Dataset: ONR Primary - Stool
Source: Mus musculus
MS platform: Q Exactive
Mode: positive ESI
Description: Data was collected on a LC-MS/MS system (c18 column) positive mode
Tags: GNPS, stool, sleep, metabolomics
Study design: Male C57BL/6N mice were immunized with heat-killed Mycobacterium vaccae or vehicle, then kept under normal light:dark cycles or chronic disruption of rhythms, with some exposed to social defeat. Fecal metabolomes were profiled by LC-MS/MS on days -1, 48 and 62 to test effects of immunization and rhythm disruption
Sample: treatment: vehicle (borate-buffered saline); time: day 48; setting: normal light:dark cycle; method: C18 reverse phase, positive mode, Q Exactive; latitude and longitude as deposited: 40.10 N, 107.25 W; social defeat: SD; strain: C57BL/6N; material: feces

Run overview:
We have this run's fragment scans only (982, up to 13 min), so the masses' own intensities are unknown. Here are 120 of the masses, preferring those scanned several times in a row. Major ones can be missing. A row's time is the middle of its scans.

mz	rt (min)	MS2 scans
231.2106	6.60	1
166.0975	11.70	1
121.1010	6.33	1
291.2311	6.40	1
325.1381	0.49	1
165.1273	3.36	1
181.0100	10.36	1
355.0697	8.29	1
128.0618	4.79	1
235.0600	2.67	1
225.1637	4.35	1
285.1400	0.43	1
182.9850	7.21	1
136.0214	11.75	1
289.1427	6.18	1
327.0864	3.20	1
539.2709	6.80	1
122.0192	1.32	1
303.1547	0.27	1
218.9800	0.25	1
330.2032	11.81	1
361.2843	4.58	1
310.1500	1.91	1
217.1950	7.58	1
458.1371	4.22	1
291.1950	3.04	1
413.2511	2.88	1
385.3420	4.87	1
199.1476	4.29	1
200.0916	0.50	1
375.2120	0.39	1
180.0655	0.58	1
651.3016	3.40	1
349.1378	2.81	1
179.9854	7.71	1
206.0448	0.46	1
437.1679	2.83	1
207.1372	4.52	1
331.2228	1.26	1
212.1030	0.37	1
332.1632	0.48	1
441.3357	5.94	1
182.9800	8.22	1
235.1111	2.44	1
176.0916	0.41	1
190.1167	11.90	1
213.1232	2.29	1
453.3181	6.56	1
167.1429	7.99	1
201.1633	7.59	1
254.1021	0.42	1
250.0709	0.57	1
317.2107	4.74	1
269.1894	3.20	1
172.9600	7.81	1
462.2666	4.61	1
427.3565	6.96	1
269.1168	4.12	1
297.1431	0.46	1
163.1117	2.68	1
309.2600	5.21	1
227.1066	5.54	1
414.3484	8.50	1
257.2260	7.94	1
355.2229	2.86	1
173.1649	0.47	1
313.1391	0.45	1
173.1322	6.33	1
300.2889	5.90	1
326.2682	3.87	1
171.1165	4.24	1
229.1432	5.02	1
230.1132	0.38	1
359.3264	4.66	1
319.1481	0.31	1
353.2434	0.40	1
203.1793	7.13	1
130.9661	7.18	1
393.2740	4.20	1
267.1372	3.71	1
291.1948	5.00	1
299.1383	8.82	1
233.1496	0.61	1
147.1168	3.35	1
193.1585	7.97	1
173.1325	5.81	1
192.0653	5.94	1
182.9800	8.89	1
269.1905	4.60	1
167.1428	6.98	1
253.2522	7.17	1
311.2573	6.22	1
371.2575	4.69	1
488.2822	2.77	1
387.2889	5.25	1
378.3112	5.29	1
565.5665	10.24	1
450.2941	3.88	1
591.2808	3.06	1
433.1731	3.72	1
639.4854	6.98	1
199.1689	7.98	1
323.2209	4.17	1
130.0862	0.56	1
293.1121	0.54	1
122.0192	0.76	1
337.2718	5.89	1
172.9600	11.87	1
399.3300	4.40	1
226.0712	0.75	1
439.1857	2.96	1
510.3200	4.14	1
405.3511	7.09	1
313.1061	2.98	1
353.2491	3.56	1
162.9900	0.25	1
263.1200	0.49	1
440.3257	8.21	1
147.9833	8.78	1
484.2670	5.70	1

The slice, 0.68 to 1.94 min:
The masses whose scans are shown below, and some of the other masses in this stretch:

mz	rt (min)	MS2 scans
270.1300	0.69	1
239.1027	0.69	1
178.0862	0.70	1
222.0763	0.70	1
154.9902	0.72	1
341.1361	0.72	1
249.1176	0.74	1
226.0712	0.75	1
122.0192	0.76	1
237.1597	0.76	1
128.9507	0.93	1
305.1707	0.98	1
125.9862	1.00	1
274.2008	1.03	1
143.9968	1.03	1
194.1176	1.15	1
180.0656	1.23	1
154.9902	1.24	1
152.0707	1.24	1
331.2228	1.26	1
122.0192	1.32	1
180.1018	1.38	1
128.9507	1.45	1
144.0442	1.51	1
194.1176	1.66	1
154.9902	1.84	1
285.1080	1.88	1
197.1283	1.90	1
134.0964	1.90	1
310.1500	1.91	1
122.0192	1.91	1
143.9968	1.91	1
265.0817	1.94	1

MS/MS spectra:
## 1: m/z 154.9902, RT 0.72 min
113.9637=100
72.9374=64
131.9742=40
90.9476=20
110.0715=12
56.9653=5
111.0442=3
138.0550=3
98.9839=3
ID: Reads as inorganic or metal-containing ion. (p = 0.80)

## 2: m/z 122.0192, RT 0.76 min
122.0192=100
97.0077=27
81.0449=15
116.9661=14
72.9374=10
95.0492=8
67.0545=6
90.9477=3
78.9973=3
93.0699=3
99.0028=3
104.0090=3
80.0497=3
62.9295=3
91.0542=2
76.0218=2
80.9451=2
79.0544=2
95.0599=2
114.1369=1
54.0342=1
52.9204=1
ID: Mass differences fit H2O to 104.0090.

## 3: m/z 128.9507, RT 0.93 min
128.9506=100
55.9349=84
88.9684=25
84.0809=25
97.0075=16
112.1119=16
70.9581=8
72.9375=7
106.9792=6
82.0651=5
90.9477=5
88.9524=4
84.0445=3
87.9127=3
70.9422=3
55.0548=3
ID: Reads as inorganic or metal-containing ion. (p = 0.80)

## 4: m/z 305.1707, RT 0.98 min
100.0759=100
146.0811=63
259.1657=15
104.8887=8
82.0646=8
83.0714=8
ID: C13H25N2O6+; most likely C13H24N2O6 as [M+H]+. No structure assigned. (p = 0.96). Class: Carboxylic acids and derivatives.
Fragment ions: 259.1657: C12H23N2O4+ loss of CH2O2 | 146.0811: C6H12NO3+ loss of C7H13NO3 | 100.0759: C5H10NO+ | 82.0646: C5H8N+
Possible structures for C13H24N2O6 [M+H]+ (probability): CCC(C)C(NC(=O)C(NC(C)C(=O)O)C(C)O)C(=O)O (in silico) (0.05) | CCC(C)C(NC(=O)C(C)NC(C(=O)O)C(C)O)C(=O)O (in silico) (0.05) | something else (0.90)

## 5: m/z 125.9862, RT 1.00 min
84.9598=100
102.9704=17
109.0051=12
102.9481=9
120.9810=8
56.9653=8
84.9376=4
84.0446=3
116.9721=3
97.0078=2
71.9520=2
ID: Reads as inorganic or metal-containing ion. (p = 0.80)

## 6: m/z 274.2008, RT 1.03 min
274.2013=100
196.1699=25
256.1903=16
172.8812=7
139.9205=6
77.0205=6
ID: The ion is C14H28NO4+. (p = 0.92).
Fragment ions: 274.2013: C14H28NO4+ (precursor) | 256.1903: C14H26NO3+ loss of H2O | 196.1699: C12H22NO+ loss of C2H6O3

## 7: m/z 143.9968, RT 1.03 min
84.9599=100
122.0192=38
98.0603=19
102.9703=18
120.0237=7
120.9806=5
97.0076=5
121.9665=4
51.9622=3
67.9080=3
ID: Reads as inorganic or metal-containing ion. A better scan would help confirm this. (p = 0.78)

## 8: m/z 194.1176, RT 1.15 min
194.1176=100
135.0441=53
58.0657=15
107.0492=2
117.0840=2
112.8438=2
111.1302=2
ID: Tentatively (4-carboxyphenyl)methyl-trimethylazanium, C[N+](C)(C)Cc1ccc(C(=O)O)cc1 (C11H16NO2, [M]+). (p = 0.58).
Fragment ions: 194.1176: C11H16NO2+ (precursor) | 135.0441: C8H7O2+ loss of C3H9N | 58.0657: C3H8N+ loss of C8H8O2
Possible structures for C11H16NO2 [M]+ (probability): (4-carboxyphenyl)methyl-trimethylazanium, C[N+](C)(C)Cc1ccc(C(=O)O)cc1 (0.58) | (3-carboxyphenyl)methyl-trimethylazanium, C[N+](C)(C)Cc1cccc(C(=O)O)c1 (0.06) | something else (0.36)

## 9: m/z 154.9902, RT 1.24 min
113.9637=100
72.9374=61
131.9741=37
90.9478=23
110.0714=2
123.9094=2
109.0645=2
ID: Reads as inorganic or metal-containing ion. (p = 0.80)

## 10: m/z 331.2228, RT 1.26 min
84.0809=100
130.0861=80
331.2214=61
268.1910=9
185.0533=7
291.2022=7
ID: C16H31N2O5+; most likely C16H30N2O5 as [M+H]+. No structure assigned. (p = 0.96). Class: Carboxylic acids and derivatives.
Fragment ions: 331.2214: C16H31N2O5+ (precursor) | 268.1910: C15H26NO3+ loss of CH5NO2 | 130.0861: C6H12NO2+ | 84.0809: C5H10N+
Possible structures for C16H30N2O5 [M+H]+ (probability): NC(CCCCNC(=O)CCCCCCCCC(=O)O)C(=O)O (in silico) (0.12) | NCCCCC(NC(=O)CCCCCCCCC(=O)O)C(=O)O (in silico) (0.07) | something else (0.81)

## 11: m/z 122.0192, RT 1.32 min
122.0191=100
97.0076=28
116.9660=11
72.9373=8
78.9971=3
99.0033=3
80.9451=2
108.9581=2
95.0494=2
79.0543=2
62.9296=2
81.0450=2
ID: No confident match or formula.

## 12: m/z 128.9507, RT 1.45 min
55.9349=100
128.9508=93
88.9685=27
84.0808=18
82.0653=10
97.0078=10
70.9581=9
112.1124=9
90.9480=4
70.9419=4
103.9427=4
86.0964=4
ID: Reads as inorganic or metal-containing ion. (p = 0.80)

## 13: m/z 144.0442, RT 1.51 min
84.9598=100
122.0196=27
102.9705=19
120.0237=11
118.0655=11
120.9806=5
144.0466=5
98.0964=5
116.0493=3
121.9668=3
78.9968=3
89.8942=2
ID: Best ion formula, uncertain: C9H6NO+. A better scan would help confirm this. Much of the strong signal is not assigned to this ion.

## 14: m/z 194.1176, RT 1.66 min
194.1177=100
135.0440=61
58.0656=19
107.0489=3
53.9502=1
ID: Tentatively (4-carboxyphenyl)methyl-trimethylazanium, C[N+](C)(C)Cc1ccc(C(=O)O)cc1 (C11H16NO2, [M]+). (p = 0.58).
Fragment ions: 194.1177: C11H16NO2+ (precursor) | 135.0440: C8H7O2+ loss of C3H9N | 107.0489: C7H7O+ loss of C4H9NO | 58.0656: C3H8N+ loss of C8H8O2
Possible structures for C11H16NO2 [M]+ (probability): (4-carboxyphenyl)methyl-trimethylazanium, C[N+](C)(C)Cc1ccc(C(=O)O)cc1 (0.58) | (3-carboxyphenyl)methyl-trimethylazanium, C[N+](C)(C)Cc1cccc(C(=O)O)c1 (0.06) | something else (0.36)

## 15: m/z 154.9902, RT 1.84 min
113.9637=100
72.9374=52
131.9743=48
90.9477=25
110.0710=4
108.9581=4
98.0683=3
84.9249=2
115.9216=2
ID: Reads as inorganic or metal-containing ion. (p = 0.80)

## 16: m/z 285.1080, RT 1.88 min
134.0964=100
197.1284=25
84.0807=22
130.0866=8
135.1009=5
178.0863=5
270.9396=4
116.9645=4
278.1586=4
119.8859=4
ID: Ranked ion formulas (unconfirmed): C12H17N2O6+ 0.73. If right, neutral C12H16N2O6, [M+H]+. If C12H17N2O6+: fragments: 197.1284 C10H17N2O2+, 178.0863 C10H12NO2+, 134.0964 C9H12N+, 130.0866 C6H12NO2+, 84.0807 C5H10N+.

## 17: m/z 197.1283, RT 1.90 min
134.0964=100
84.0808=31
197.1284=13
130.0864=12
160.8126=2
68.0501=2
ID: Likely alpha-Amino-1H-pyrrole-1-hexanoic acid, NC(CCCCn1cccc1)C(=O)O (C10H16N2O2, [M+H]+). (p = 0.72). Class: Carboxylic acids and derivatives.
Fragment ions: 197.1284: C10H17N2O2+ (precursor) | 134.0964: C9H12N+ loss of CH5NO2 | 130.0864: C6H12NO2+ loss of C4H5N | 84.0808: C5H10N+ loss of C5H7NO2
Possible structures for C10H16N2O2 [M+H]+ (probability): alpha-Amino-1H-pyrrole-1-hexanoic acid, NC(CCCCn1cccc1)C(=O)O (0.72) | something else (0.28)

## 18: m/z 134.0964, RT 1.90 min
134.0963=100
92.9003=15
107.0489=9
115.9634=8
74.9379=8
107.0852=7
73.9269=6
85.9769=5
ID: Best ion formula, uncertain: C9H12N+. May be an in-source fragment.

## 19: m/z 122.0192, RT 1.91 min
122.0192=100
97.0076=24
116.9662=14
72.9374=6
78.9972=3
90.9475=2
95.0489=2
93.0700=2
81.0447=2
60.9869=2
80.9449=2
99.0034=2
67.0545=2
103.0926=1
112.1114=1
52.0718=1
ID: Unassigned.

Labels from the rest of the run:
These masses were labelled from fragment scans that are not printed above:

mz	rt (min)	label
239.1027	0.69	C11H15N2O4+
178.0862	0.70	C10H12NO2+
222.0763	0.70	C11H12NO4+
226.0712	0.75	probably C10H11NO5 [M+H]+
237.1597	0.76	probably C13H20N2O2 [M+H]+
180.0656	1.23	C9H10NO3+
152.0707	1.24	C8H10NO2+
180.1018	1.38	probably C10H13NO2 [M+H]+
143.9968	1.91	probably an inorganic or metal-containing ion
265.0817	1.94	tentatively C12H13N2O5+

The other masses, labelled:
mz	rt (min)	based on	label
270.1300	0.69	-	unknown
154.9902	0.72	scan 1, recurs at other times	probably an inorganic or metal-containing ion (perhaps background, or a peak's tail)
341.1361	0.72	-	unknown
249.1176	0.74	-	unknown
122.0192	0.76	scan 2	unknown
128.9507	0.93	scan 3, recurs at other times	probably an inorganic or metal-containing ion (perhaps background, or a peak's tail)
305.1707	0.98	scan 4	probably C13H24N2O6 [M+H]+
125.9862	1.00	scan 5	probably an inorganic or metal-containing ion
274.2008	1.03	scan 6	C14H28NO4+
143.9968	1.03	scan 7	probably an inorganic or metal-containing ion
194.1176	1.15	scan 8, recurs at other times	tentatively (4-carboxyphenyl)methyl-trimethylazanium, C11H16NO2 [M]+, usually a lab contaminant (perhaps background, or a peak's tail)
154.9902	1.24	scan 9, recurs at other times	probably an inorganic or metal-containing ion (perhaps background, or a peak's tail)
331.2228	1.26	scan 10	probably C16H30N2O5 [M+H]+
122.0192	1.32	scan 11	unknown
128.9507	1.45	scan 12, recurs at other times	probably an inorganic or metal-containing ion (perhaps background, or a peak's tail)
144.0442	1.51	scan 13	tentatively C9H6NO+ (the spectrum may be mixed)
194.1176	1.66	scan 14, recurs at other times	tentatively (4-carboxyphenyl)methyl-trimethylazanium, C11H16NO2 [M]+, usually a lab contaminant (perhaps background, or a peak's tail)
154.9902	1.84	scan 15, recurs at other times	probably an inorganic or metal-containing ion (perhaps background, or a peak's tail)
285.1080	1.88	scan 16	unknown
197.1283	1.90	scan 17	likely alpha-Amino-1H-pyrrole-1-hexanoic acid, C10H16N2O2 [M+H]+
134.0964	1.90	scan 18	tentatively C9H12N+
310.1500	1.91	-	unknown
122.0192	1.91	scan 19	unknown